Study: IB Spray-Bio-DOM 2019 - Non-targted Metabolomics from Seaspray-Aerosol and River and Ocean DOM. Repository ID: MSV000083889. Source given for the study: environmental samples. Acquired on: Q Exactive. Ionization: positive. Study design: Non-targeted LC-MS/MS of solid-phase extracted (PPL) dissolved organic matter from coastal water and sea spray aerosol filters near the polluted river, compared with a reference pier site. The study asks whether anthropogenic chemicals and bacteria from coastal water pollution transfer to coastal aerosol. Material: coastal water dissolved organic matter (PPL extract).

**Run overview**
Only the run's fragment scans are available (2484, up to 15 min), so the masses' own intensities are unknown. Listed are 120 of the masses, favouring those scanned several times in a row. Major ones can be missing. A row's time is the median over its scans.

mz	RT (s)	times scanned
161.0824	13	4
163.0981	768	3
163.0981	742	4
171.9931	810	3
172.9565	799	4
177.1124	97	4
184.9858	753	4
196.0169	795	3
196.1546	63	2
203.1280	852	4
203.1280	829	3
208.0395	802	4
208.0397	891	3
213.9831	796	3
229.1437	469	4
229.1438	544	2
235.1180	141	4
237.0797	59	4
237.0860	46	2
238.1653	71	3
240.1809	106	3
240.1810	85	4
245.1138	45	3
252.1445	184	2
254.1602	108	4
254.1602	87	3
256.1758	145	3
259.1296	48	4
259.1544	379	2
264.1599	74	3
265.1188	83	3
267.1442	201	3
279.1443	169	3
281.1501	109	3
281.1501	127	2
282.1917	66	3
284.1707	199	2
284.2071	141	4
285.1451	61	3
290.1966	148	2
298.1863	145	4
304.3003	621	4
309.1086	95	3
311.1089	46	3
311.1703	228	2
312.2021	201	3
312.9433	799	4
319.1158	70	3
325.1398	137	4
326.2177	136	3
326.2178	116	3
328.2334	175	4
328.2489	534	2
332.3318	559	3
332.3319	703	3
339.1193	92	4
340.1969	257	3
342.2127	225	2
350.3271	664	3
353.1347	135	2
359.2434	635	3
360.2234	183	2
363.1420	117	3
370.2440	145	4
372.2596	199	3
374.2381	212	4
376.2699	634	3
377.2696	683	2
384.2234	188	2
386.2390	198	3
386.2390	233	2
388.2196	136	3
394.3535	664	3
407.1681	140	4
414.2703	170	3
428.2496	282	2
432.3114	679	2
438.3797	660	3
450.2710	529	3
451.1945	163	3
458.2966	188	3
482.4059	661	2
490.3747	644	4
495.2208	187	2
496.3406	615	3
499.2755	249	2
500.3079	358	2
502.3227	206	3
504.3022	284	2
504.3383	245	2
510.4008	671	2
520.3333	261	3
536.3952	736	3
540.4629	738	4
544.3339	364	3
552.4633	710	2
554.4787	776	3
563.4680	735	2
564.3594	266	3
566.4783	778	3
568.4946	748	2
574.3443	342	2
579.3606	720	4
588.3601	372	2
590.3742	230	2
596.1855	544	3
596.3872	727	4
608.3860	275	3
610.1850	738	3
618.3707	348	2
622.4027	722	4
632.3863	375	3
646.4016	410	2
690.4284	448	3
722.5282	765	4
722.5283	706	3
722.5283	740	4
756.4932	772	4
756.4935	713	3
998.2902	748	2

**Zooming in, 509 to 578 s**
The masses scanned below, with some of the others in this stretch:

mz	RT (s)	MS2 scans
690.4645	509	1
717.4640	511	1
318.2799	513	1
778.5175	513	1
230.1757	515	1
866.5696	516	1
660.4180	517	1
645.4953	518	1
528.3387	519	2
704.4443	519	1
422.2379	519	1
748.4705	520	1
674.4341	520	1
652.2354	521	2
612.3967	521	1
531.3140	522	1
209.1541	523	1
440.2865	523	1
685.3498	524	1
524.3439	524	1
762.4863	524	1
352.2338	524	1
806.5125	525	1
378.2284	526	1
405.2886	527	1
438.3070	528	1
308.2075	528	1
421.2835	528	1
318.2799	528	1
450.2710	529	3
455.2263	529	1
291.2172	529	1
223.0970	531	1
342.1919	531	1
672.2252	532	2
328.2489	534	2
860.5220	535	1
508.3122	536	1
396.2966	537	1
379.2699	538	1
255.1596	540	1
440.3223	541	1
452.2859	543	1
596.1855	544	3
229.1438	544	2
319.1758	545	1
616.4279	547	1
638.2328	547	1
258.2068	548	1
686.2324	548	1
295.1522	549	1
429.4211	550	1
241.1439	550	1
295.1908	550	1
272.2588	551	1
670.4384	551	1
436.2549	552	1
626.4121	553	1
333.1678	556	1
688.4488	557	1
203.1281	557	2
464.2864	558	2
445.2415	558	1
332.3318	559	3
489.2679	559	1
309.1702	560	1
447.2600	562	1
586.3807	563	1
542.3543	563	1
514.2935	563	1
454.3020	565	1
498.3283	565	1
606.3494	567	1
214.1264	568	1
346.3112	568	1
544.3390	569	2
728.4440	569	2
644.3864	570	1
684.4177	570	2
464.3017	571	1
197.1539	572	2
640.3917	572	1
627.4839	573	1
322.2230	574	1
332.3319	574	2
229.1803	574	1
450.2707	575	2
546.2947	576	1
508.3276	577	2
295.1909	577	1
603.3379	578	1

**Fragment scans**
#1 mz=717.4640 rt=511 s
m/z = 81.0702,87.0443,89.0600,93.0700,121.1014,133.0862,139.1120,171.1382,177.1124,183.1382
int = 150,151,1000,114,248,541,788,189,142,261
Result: Tentative composition C34H69O15+. Another ion of the same compound would help confirm this.
Peaks:
  m/z 81.0702 C6H9+
  m/z 87.0443 C4H7O2+
  m/z 89.0600 C4H9O2+
  m/z 93.0700 C7H9+
  m/z 121.1014 C9H13+
  m/z 139.1120 C9H15O+
  m/z 171.1382 C10H19O2+
  m/z 177.1124 C8H17O4+
  m/z 183.1382 C11H19O2+

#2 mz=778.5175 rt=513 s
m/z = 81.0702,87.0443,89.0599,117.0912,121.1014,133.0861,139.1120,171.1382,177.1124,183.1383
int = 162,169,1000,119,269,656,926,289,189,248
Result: Ion C36H76NO16+, likely [M+NH4]+ of C36H72O16; structure open.
Peaks:
  m/z 81.0702 C6H9+
  m/z 87.0443 C4H7O2+
  m/z 89.0599 C4H9O2+
  m/z 117.0912 C6H13O2+
  m/z 121.1014 C9H13+
  m/z 139.1120 C9H15O+
  m/z 171.1382 C10H19O2+
  m/z 177.1124 C8H17O4+
  m/z 183.1383 C11H19O2+

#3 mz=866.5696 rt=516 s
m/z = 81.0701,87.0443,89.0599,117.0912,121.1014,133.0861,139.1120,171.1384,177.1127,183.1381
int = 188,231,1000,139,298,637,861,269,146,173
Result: Fragments with one fitting formula: 171.1384 C10H19O2+, 139.1120 C9H15O+, 121.1014 C9H13+, 117.0912 C6H13O2+, 89.0599 C4H9O2+, 87.0443 C4H7O2+, 81.0701 C6H9+. Commonly read as 89.0599 (polyethylene glycol unit), though other structures fit.

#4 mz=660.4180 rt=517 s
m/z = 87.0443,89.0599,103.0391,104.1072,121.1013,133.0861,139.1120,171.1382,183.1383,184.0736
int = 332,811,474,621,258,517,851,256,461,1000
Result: Fragments with one fitting formula: 171.1382 C10H19O2+, 139.1120 C9H15O+, 121.1013 C9H13+, 104.1072 C5H14NO+, 103.0391 C4H7O3+, 89.0599 C4H9O2+, 87.0443 C4H7O2+. Commonly read as 104.1072 (choline), 89.0599 (polyethylene glycol unit), though other structures fit.

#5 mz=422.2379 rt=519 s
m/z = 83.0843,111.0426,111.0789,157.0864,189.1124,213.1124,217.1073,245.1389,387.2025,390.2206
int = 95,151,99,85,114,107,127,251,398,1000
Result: Fragments with one fitting formula: 157.0864 C8H13O3+.

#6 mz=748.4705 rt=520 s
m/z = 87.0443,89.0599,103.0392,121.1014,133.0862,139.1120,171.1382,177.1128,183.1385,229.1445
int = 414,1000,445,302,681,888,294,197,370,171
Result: Formula candidates: C34H70NO16+, score 0.52. The first would be C34H66O16 as [M+NH4]+. If C34H70NO16+: assigned product ions: 229.1445 C12H21O4+, 183.1385 C11H19O2+, 177.1128 C8H17O4+, 171.1382 C10H19O2+, 139.1120 C9H15O+, 121.1014 C9H13+, 103.0392 C4H7O3+, 89.0599 C4H9O2+, 87.0443 C4H7O2+.

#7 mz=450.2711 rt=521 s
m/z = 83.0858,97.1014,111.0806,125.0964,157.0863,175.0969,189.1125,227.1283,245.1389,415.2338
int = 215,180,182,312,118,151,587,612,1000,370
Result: Tentative composition C21H40NO9+.
Peaks:
  m/z 83.0858 C6H11+
  m/z 97.1014 C7H13+
  m/z 111.0806 C7H11O+
  m/z 125.0964 C8H13O+
  m/z 157.0863 C8H13O3+
  m/z 175.0969 C8H15O4+
  m/z 189.1125 C9H17O4+
  m/z 227.1283 C12H19O4+
  m/z 245.1389 C12H21O5+
  m/z 415.2338 C21H35O8+ (H2O + NH3 lost)

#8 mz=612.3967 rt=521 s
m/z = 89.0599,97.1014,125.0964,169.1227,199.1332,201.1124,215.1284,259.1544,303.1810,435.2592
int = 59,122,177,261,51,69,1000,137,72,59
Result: Ion C29H58NO12+, likely [M+NH4]+ of C29H54O12; structure open.
Peaks:
  m/z 89.0599 C4H9O2+
  m/z 97.1014 C7H13+
  m/z 125.0964 C8H13O+
  m/z 169.1227 C10H17O2+
  m/z 199.1332 C11H19O3+
  m/z 201.1124 C10H17O4+
  m/z 215.1284 C11H19O4+
  m/z 259.1544 C13H23O5+
  m/z 303.1810 C15H27O6+
  m/z 435.2592 C21H39O9+

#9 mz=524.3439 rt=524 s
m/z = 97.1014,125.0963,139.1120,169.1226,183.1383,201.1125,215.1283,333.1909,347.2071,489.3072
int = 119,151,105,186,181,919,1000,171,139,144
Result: Ion C25H50NO10+, likely [M+NH4]+ of C25H46O10; structure open.
Peaks:
  m/z 97.1014 C7H13+
  m/z 125.0963 C8H13O+
  m/z 139.1120 C9H15O+
  m/z 169.1226 C10H17O2+
  m/z 183.1383 C11H19O2+
  m/z 201.1125 C10H17O4+
  m/z 215.1283 C11H19O4+
  m/z 333.1909 C16H29O7+
  m/z 347.2071 C17H31O7+
  m/z 489.3072 C25H45O9+ (H2O + NH3 lost)

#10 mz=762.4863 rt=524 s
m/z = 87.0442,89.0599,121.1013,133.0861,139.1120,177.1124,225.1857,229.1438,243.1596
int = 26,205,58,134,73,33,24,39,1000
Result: Ion C35H72NO16+, likely [M+NH4]+ of C35H68O16; structure open.
Peaks:
  m/z 89.0599 C4H9O2+
  m/z 121.1013 C9H13+
  m/z 139.1120 C9H15O+
  m/z 243.1596 C13H23O4+
Ranked candidates for C35H68O16 [M+NH4]+:
  19% O=C(O)CCCCCCCCCC(=O)OCCOCCOCCOCCOCCOCCOCCOCCOCCOCCOCCOCCO (in silico)
  81% other

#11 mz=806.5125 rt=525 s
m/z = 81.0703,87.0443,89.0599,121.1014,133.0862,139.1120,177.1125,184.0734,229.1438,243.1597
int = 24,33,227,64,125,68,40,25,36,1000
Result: Fragments with one fitting formula: 139.1120 C9H15O+, 121.1014 C9H13+, 89.0599 C4H9O2+. Commonly read as 89.0599 (polyethylene glycol unit), though other structures fit.

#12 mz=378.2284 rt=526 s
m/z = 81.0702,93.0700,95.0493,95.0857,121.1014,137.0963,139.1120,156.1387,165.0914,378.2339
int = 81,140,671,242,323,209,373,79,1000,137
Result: Ion formula C21H32NO5+; adduct and structure open.
Peaks:
  m/z 81.0702 C6H9+
  m/z 93.0700 C7H9+
  m/z 95.0493 C6H7O+
  m/z 95.0857 C7H11+
  m/z 121.1014 C9H13+
  m/z 137.0963 C9H13O+
  m/z 139.1120 C9H15O+
  m/z 156.1387 C9H18NO+
  m/z 165.0914 C10H13O2+

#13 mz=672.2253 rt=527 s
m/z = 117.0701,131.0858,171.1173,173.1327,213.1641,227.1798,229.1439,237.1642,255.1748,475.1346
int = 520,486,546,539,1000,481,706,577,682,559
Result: Fragments with one fitting formula: 173.1327 C13H17+, 171.1173 C13H15+, 131.0858 C10H11+, 117.0701 C9H9+. Formula candidates: C28H38N3O16+, score 0.23.

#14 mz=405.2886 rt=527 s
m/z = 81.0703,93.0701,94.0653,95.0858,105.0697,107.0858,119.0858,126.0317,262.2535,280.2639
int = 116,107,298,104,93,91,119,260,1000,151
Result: Tentative composition C20H42N2O4P+.
Peaks:
  m/z 81.0703 C6H9+
  m/z 93.0701 C7H9+
  m/z 94.0653 C6H8N+
  m/z 95.0858 C7H11+
  m/z 105.0697 C8H9+
  m/z 107.0858 C8H11+
  m/z 119.0858 C9H11+
  m/z 126.0317 C2H9NO3P+
  m/z 262.2535 C18H32N+
  m/z 280.2639 C18H34NO+
Ranked candidates for C20H41N2O4P [M+H]+:
  13% CCCCCCCCCC=CCCC=CC(O)C(N)COP(=O)(O)CCN (in silico)
  87% other

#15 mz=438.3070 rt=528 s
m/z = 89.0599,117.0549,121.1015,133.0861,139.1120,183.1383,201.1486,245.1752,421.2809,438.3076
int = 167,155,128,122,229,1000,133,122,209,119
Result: Ion C21H44NO8+, likely [M+NH4]+ of C21H40O8; structure open.
Peaks:
  m/z 89.0599 C4H9O2+
  m/z 117.0549 C5H9O3+
  m/z 121.1015 C9H13+
  m/z 139.1120 C9H15O+
  m/z 183.1383 C11H19O2+
  m/z 201.1486 C11H21O3+
  m/z 245.1752 C13H25O4+
  m/z 421.2809 C21H41O8+ (NH3 lost)
  m/z 438.3076 C21H44NO8+ (precursor)

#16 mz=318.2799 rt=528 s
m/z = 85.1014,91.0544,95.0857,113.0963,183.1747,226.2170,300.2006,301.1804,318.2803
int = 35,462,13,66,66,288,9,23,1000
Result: Ion C21H36NO+, likely [M]+ of C21H36NO; structure open.
Peaks:
  m/z 85.1014 C6H13+
  m/z 91.0544 C7H7+
  m/z 113.0963 C7H13O+
  m/z 183.1747 C12H23O+
  m/z 226.2170 C14H28NO+ (C7H8 lost)
  m/z 318.2803 C21H36NO+ (precursor)
Ranked candidates for C21H36NO [M]+:
  18% CCCCCCC(=O)CCCCC[N+](C)(C)Cc1ccccc1 (in silico)
  82% other

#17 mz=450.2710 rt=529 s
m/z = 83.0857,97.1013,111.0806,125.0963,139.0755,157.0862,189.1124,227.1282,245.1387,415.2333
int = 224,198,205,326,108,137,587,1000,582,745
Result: Tentative composition C21H40NO9+.
Peaks:
  m/z 83.0857 C6H11+
  m/z 97.1013 C7H13+
  m/z 111.0806 C7H11O+
  m/z 125.0963 C8H13O+
  m/z 139.0755 C8H11O2+
  m/z 157.0862 C8H13O3+
  m/z 189.1124 C9H17O4+
  m/z 227.1282 C12H19O4+
  m/z 245.1387 C12H21O5+
  m/z 415.2333 C21H35O8+ (H2O + NH3 lost)

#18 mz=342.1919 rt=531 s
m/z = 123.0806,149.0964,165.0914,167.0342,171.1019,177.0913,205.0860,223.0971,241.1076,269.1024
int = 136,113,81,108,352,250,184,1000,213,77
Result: Ion C17H28NO6+, likely [M+NH4]+ of C17H24O6; structure open.
Peaks:
  m/z 123.0806 C8H11O+
  m/z 149.0964 C10H13O+
  m/z 165.0914 C10H13O2+
  m/z 167.0342 C8H7O4+
  m/z 171.1019 C9H15O3+
  m/z 177.0913 C11H13O2+
  m/z 223.0971 C12H15O4+
  m/z 241.1076 C12H17O5+
  m/z 269.1024 C13H17O6+ (C4H11N lost)

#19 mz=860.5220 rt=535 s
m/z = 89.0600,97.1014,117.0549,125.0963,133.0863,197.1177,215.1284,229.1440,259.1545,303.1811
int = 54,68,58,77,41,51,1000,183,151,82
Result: Ion C40H78NO18+, likely [M+NH4]+ of C40H74O18; structure open.
Peaks:
  m/z 89.0600 C4H9O2+
  m/z 97.1014 C7H13+
  m/z 117.0549 C5H9O3+
  m/z 125.0963 C8H13O+
  m/z 197.1177 C11H17O3+
  m/z 215.1284 C11H19O4+
  m/z 229.1440 C12H21O4+
  m/z 259.1545 C13H23O5+
  m/z 303.1811 C15H27O6+
Ranked candidates for C40H74O18 [M+NH4]+:
  16% O=C(O)CCCCCCCC(=O)OCCOCCOCCOCCOCCOCCOCCOCCOCCOCCOCCOC(=O)CCCCCCCC(=O)O (in silico)
  84% other

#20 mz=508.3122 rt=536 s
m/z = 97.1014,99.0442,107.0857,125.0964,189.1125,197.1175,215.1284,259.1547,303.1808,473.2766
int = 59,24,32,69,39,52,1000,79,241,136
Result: Ion C24H46NO10+, likely [M+NH4]+ of C24H42O10; structure open. Class: Carboxylic acids and derivatives.
Peaks:
  m/z 97.1014 C7H13+
  m/z 125.0964 C8H13O+
  m/z 197.1175 C11H17O3+
  m/z 215.1284 C11H19O4+
  m/z 259.1547 C13H23O5+
  m/z 303.1808 C15H27O6+
  m/z 473.2766 C24H41O9+ (H2O + NH3 lost)
Ranked candidates for C24H42O10 [M+NH4]+:
  41% O=C(O)CCCCCCCC(=O)OCCOCCOCCOC(=O)CCCCCCCC(=O)O
  59% other

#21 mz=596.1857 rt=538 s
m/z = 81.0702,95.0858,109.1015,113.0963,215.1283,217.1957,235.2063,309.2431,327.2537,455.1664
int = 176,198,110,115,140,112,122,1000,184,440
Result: Neutral losses: C2H8NO4P to 455.1664. Fragments with one fitting formula: 113.0963 C7H13O+, 109.1015 C8H13+, 95.0858 C7H11+, 81.0702 C6H9+. Formula candidates: C22H35N3O14P+, score 0.09.

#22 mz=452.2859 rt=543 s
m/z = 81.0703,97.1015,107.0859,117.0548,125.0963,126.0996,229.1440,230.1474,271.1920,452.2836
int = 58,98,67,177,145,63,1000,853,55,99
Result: Fragments with one fitting formula: 125.0963 C8H13O+, 117.0548 C5H9O3+, 107.0859 C8H11+, 97.1015 C7H13+, 81.0703 C6H9+.

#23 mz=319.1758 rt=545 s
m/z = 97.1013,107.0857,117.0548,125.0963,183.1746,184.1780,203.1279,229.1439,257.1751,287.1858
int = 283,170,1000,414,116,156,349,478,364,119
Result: Ion C15H27O7+, likely [M+H]+ of C15H26O7; structure open.
Peaks:
  m/z 97.1013 C7H13+
  m/z 107.0857 C8H11+
  m/z 117.0548 C5H9O3+
  m/z 125.0963 C8H13O+
  m/z 183.1746 C12H23O+
  m/z 203.1279 C10H19O4+
  m/z 229.1439 C12H21O4+ (C3H6O3 lost)
  m/z 257.1751 C14H25O4+ (CH2O3 lost)

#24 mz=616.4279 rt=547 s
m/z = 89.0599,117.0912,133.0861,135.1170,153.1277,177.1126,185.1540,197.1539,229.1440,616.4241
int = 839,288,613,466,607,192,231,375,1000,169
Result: Ion C29H62NO12+, likely [M+NH4]+ of C29H58O12; structure open.
Peaks:
  m/z 89.0599 C4H9O2+
  m/z 117.0912 C6H13O2+
  m/z 135.1170 C10H15+
  m/z 153.1277 C10H17O+
  m/z 177.1126 C8H17O4+
  m/z 185.1540 C11H21O2+
  m/z 197.1539 C12H21O2+
  m/z 229.1440 C12H21O4+
  m/z 616.4241 C29H62NO12+ (precursor)

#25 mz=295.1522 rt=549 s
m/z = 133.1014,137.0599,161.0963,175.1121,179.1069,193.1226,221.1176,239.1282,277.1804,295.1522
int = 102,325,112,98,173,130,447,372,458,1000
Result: Ion C14H24NaO5+, likely [M+Na]+ of C14H24O5; structure open. Another ion of the same compound would help confirm this.
Peaks:
  m/z 137.0599 C8H9O2+
  m/z 161.0963 C11H13O+
  m/z 175.1121 C12H15O+
  m/z 179.1069 C11H15O2+
  m/z 193.1226 C12H17O2+
  m/z 221.1176 C13H17O3+
  m/z 239.1282 C13H19O4+
  m/z 295.1522 C14H24NaO5+ (precursor)

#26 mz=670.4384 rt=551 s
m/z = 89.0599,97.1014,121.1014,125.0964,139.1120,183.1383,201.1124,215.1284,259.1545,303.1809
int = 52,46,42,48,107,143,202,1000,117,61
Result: Ion C32H64NO13+, likely [M+NH4]+ of C32H60O13; structure open.
Peaks:
  m/z 89.0599 C4H9O2+
  m/z 97.1014 C7H13+
  m/z 121.1014 C9H13+
  m/z 125.0964 C8H13O+
  m/z 139.1120 C9H15O+
  m/z 183.1383 C11H19O2+
  m/z 201.1124 C10H17O4+
  m/z 215.1284 C11H19O4+
  m/z 259.1545 C13H23O5+
  m/z 303.1809 C15H27O6+

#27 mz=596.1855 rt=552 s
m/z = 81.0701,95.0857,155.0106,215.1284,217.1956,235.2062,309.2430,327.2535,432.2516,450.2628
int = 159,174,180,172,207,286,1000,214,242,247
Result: Fragments with one fitting formula: 95.0857 C7H11+, 81.0701 C6H9+.

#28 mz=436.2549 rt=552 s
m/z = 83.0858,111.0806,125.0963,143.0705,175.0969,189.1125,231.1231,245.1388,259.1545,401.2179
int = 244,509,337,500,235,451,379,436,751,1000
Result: Tentative composition C20H38NO9+.
Peaks:
  m/z 83.0858 C6H11+
  m/z 111.0806 C7H11O+
  m/z 125.0963 C8H13O+
  m/z 143.0705 C7H11O3+
  m/z 175.0969 C8H15O4+
  m/z 189.1125 C9H17O4+
  m/z 231.1231 C11H19O5+
  m/z 245.1388 C12H21O5+
  m/z 259.1545 C13H23O5+
  m/z 401.2179 C20H33O8+ (H2O + NH3 lost)

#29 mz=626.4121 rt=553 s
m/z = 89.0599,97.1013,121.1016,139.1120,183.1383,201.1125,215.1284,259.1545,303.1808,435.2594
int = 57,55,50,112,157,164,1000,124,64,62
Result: Ion C30H60NO12+, likely [M+NH4]+ of C30H56O12; structure open.
Peaks:
  m/z 89.0599 C4H9O2+
  m/z 97.1013 C7H13+
  m/z 121.1016 C9H13+
  m/z 139.1120 C9H15O+
  m/z 183.1383 C11H19O2+
  m/z 201.1125 C10H17O4+
  m/z 215.1284 C11H19O4+
  m/z 259.1545 C13H23O5+
  m/z 303.1808 C15H27O6+
  m/z 435.2594 C21H39O9+

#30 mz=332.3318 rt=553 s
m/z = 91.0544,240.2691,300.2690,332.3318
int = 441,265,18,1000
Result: [M]+ of C23H42N; a weak lead is Benzyl-dimethyl-tetradecylammonium, CCCCCCCCCCCCCC[N+](C)(C)Cc1ccccc1 or something close to it. Class: Benzene and substituted derivatives.
Peaks:
  m/z 91.0544 C7H7+
  m/z 240.2691 C16H34N+ (C7H8 lost)
  m/z 332.3318 C23H42N+ (precursor)
Ranked candidates for C23H42N [M]+:
  38% Benzyl-dimethyl-tetradecylammonium, CCCCCCCCCCCCCC[N+](C)(C)Cc1ccccc1
  62% other

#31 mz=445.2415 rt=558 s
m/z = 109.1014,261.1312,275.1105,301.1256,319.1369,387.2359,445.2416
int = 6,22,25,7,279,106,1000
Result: Ion C20H38NaO9+, likely [M+Na]+ of C20H38O9; structure open. Class: Carboxylic acids and derivatives.
Peaks:
  m/z 261.1312 C10H22NaO6+
  m/z 275.1105 C10H20NaO7+
  m/z 319.1369 C12H24NaO8+
  m/z 387.2359 C18H36NaO7+ (C2H2O2 lost)
  m/z 445.2416 C20H38NaO9+ (precursor)
Ranked candidates for C20H38O9 [M+Na]+:
  45% CCCCCCCC(=O)OCCOCCOCCOCCOCCOCC(=O)O
  26% CCCCC(CC)C(=O)OCCOCCOCCOCCOCCOCC(=O)O
  29% other

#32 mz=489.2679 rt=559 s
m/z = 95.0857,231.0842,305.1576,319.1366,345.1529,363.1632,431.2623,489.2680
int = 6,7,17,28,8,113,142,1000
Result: Ion C22H42NaO10+, likely [M+Na]+ of C22H42O10; structure open. Class: Carboxylic acids and derivatives.
Peaks:
  m/z 95.0857 C7H11+
  m/z 231.0842 C8H16NaO6+
  m/z 305.1576 C12H26NaO7+
  m/z 319.1366 C12H24NaO8+
  m/z 345.1529 C14H26NaO8+
  m/z 363.1632 C14H28NaO9+
  m/z 431.2623 C20H40NaO8+ (C2H2O2 lost)
  m/z 489.2680 C22H42NaO10+ (precursor)
Ranked candidates for C22H42O10 [M+Na]+:
  43% CCCCCCCC(=O)OCCOCCOCCOCCOCCOCCOCC(=O)O
  28% CCCCC(CC)C(=O)OCCOCCOCCOCCOCCOCCOCC(=O)O
  29% other

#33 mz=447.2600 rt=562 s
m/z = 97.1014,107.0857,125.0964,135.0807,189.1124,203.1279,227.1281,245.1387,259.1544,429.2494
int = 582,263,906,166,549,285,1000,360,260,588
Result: Ion C22H39O9+, likely [M+H]+ of C22H38O9; structure open.
Peaks:
  m/z 97.1014 C7H13+
  m/z 107.0857 C8H11+
  m/z 125.0964 C8H13O+
  m/z 135.0807 C9H11O+
  m/z 189.1124 C9H17O4+
  m/z 203.1279 C10H19O4+
  m/z 227.1281 C12H19O4+
  m/z 245.1387 C12H21O5+
  m/z 259.1544 C13H23O5+
  m/z 429.2494 C22H37O8+ (H2O lost)

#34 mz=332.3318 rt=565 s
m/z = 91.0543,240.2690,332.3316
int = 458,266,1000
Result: [M]+ of C23H42N; a weak lead is Benzyl-dimethyl-tetradecylammonium, CCCCCCCCCCCCCC[N+](C)(C)Cc1ccccc1 or something close to it. Class: Benzene and substituted derivatives.
Peaks:
  m/z 91.0543 C7H7+
  m/z 240.2690 C16H34N+ (C7H8 lost)
  m/z 332.3316 C23H42N+ (precursor)
Ranked candidates for C23H42N [M]+:
  32% Benzyl-dimethyl-tetradecylammonium, CCCCCCCCCCCCCC[N+](C)(C)Cc1ccccc1
  68% other

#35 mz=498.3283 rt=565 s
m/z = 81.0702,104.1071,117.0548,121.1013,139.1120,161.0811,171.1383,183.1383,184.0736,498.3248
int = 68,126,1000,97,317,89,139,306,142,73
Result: Ion C23H48NO10+, likely [M+NH4]+ of C23H44O10; structure open.
Peaks:
  m/z 81.0702 C6H9+
  m/z 117.0548 C5H9O3+
  m/z 121.1013 C9H13+
  m/z 139.1120 C9H15O+
  m/z 161.0811 C7H13O4+
  m/z 171.1383 C10H19O2+
  m/z 183.1383 C11H19O2+
  m/z 498.3248 C23H48NO10+ (precursor)

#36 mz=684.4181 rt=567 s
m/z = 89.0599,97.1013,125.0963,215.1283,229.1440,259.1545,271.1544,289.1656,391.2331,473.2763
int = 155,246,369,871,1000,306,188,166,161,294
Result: Formula candidates: C32H62NO14+, score 0.58. The first would be C32H58O14 as [M+NH4]+. If C32H62NO14+: assigned product ions: 391.2331 C19H35O8+, 289.1656 C14H25O6+, 271.1544 C14H23O5+, 259.1545 C13H23O5+, 229.1440 C12H21O4+, 215.1283 C11H19O4+, 125.0963 C8H13O+, 97.1013 C7H13+, 89.0599 C4H9O2+.

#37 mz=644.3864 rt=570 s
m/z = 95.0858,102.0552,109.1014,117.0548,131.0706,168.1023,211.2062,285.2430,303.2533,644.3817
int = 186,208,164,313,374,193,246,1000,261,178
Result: Ion formula C29H58NO14+; adduct and structure open. Class: Glycerolipids.
Peaks:
  m/z 95.0858 C7H11+
  m/z 109.1014 C8H13+
  m/z 117.0548 C5H9O3+
  m/z 131.0706 C6H11O3+
  m/z 168.1023 C9H14NO2+
  m/z 211.2062 C14H27O+
  m/z 285.2430 C17H33O3+
  m/z 303.2533 C17H35O4+
  m/z 644.3817 C29H58NO14+ (precursor)

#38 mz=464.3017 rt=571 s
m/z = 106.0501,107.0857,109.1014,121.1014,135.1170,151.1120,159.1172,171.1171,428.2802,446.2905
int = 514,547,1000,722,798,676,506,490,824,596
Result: Ion formula C26H42NO6+; adduct and structure open.
Peaks:
  m/z 106.0501 C3H8NO3+
  m/z 107.0857 C8H11+
  m/z 109.1014 C8H13+
  m/z 121.1014 C9H13+
  m/z 135.1170 C10H15+
  m/z 151.1120 C10H15O+
  m/z 159.1172 C12H15+
  m/z 171.1171 C13H15+
  m/z 428.2802 C26H38NO4+ (2 H2O lost)
  m/z 446.2905 C26H40NO5+ (H2O lost)

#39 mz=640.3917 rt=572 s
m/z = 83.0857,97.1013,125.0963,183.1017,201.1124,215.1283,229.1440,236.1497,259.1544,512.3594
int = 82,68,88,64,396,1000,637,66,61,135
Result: Tentative composition C30H58NO13+.
Peaks:
  m/z 83.0857 C6H11+
  m/z 97.1013 C7H13+
  m/z 125.0963 C8H13O+
  m/z 183.1017 C10H15O3+
  m/z 201.1124 C10H17O4+
  m/z 215.1283 C11H19O4+
  m/z 229.1440 C12H21O4+
  m/z 236.1497 C10H22NO5+
  m/z 259.1544 C13H23O5+
  m/z 512.3594 C28H50NO7+

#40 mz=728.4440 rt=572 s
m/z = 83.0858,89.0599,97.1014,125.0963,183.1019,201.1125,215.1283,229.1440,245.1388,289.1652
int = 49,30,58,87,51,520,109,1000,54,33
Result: Ion C34H66NO15+, likely [M+NH4]+ of C34H62O15; structure open. This scan alone may not settle the call.
Peaks:
  m/z 83.0858 C6H11+
  m/z 97.1014 C7H13+
  m/z 125.0963 C8H13O+
  m/z 183.1019 C10H15O3+
  m/z 201.1125 C10H17O4+
  m/z 215.1283 C11H19O4+
  m/z 229.1440 C12H21O4+
  m/z 245.1388 C12H21O5+
Ranked candidates for C34H62O15 [M+NH4]+:
  10% O=C(O)CCCCCCCC(=O)OCCOCCOCCOCCOCCOCCOCCOCCOC(=O)CCCCCCCC(=O)O (in silico)
  90% other

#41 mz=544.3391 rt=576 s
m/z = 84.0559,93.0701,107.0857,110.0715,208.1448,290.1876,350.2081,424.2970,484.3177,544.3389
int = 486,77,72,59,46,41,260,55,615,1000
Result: Ion C30H46N3O6+, likely [M+H]+ of C30H45N3O6; structure open.
Peaks:
  m/z 84.0559 C3H6N3+
  m/z 93.0701 C7H9+
  m/z 107.0857 C8H11+
  m/z 110.0715 C5H8N3+
  m/z 208.1448 C11H18N3O+
  m/z 290.1876 C16H24N3O2+
  m/z 350.2081 C18H28N3O4+
  m/z 424.2970 C26H38N3O2+
  m/z 484.3177 C28H42N3O4+ (C2H4O2 lost)
  m/z 544.3389 C30H46N3O6+ (precursor)

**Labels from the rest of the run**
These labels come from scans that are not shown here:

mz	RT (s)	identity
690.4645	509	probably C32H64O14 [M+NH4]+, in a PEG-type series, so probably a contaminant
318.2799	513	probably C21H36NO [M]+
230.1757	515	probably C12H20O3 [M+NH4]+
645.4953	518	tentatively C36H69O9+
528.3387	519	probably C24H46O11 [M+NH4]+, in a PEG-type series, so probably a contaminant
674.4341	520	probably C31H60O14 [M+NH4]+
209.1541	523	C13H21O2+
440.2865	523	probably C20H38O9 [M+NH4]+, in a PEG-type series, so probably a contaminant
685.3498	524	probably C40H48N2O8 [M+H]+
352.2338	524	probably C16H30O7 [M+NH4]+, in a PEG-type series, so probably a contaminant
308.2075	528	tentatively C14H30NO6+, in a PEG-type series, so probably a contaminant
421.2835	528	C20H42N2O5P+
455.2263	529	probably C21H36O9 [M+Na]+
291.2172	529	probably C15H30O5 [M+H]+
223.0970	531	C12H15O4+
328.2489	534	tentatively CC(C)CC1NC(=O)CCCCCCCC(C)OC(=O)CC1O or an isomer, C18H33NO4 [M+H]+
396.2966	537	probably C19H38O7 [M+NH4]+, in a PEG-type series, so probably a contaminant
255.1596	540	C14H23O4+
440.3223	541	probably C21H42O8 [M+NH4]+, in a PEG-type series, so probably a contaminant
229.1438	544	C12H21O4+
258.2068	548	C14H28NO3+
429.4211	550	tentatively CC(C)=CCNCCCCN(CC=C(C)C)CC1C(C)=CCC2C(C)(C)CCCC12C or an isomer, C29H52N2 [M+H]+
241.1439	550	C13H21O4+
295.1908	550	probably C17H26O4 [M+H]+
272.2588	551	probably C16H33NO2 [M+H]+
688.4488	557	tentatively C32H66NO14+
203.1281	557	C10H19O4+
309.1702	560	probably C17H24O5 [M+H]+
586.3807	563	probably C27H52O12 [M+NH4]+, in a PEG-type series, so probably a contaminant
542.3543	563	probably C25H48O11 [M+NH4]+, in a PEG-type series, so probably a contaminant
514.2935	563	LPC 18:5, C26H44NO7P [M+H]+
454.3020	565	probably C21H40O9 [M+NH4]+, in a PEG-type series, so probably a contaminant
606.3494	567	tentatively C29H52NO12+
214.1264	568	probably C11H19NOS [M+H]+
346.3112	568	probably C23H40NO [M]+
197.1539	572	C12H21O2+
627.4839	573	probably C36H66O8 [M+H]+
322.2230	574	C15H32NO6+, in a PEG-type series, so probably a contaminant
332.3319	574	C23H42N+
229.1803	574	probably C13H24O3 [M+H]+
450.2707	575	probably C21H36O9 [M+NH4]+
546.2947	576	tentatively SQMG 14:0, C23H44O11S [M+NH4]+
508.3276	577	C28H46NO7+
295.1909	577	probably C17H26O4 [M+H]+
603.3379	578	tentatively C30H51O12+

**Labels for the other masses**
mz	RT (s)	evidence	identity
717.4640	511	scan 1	tentatively C34H69O15+
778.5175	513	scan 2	probably C36H72O16 [M+NH4]+, in a PEG-type series, so probably a contaminant
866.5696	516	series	probably a PEG-type polymer or detergent, one of a series with steps of C2H4O
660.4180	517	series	probably a PEG-type polymer or detergent, one of a series with steps of C2H4O
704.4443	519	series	probably a PEG-type polymer or detergent, one of a series with steps of C2H4O
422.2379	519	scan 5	no label
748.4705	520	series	probably a PEG-type polymer or detergent, one of a series with steps of C2H4O
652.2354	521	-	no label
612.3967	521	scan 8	probably C29H54O12 [M+NH4]+
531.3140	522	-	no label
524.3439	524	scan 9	probably C25H46O10 [M+NH4]+
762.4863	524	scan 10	probably C35H68O16 [M+NH4]+
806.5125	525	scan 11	no label
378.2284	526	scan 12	C21H32NO5+
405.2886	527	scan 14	tentatively C20H42N2O4P+
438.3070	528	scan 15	probably C21H40O8 [M+NH4]+
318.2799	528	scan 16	probably C21H36NO [M]+
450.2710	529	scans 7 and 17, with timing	probably [M+NH4]+ of the molecule that gives 455.2263 (C21H36O9)
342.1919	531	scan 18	probably C17H24O6 [M+NH4]+
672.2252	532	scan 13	no label
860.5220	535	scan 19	probably C40H74O18 [M+NH4]+
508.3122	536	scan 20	probably C24H42O10 [M+NH4]+
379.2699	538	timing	probably [M+H]+ of the molecule that gives 396.2966 (C19H38O7), in a PEG-type series, so probably a contaminant
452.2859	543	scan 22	no label
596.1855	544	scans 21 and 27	no label
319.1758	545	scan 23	probably C15H26O7 [M+H]+
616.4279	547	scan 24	probably C29H58O12 [M+NH4]+, in a PEG-type series, so probably a contaminant
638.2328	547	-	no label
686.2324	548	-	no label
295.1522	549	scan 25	probably C14H24O5 [M+Na]+
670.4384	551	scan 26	probably C32H60O13 [M+NH4]+
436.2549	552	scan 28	tentatively C20H38NO9+
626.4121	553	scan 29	probably C30H56O12 [M+NH4]+
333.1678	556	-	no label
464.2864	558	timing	probably [M+NH4]+ of the molecule that gives 447.2600 (C22H38O9)
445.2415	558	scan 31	probably C20H38O9 [M+Na]+
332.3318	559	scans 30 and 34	tentatively Benzyl-dimethyl-tetradecylammonium or an isomer, C23H42N [M]+, usually a lab contaminant
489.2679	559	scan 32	probably C22H42O10 [M+Na]+
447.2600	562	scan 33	probably C22H38O9 [M+H]+
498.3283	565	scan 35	probably C23H44O10 [M+NH4]+, in a PEG-type series, so probably a contaminant
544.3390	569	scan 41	probably C30H45N3O6 [M+H]+
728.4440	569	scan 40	probably C34H62O15 [M+NH4]+, in a PEG-type series, so probably a contaminant
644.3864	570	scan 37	C29H58NO14+
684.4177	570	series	probably a PEG-type polymer or detergent, one of a series with steps of C2H4O
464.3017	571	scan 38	C26H42NO6+
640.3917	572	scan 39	tentatively C30H58NO13+, in a PEG-type series, so probably a contaminant

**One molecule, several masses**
- At 529 s, 2 masses probably come from one molecule, C21H36O9: 455.2263 [M+Na]+ and 450.2710 [M+NH4]+.
- At 537 s, 2 masses probably come from one molecule, C19H38O7, in a PEG-type series, so probably a contaminant: 396.2966 [M+NH4]+ and 379.2699 [M+H]+.
- At 562 s, 2 masses probably come from one molecule, C22H38O9: 447.2600 [M+H]+ and 464.2864 [M+NH4]+.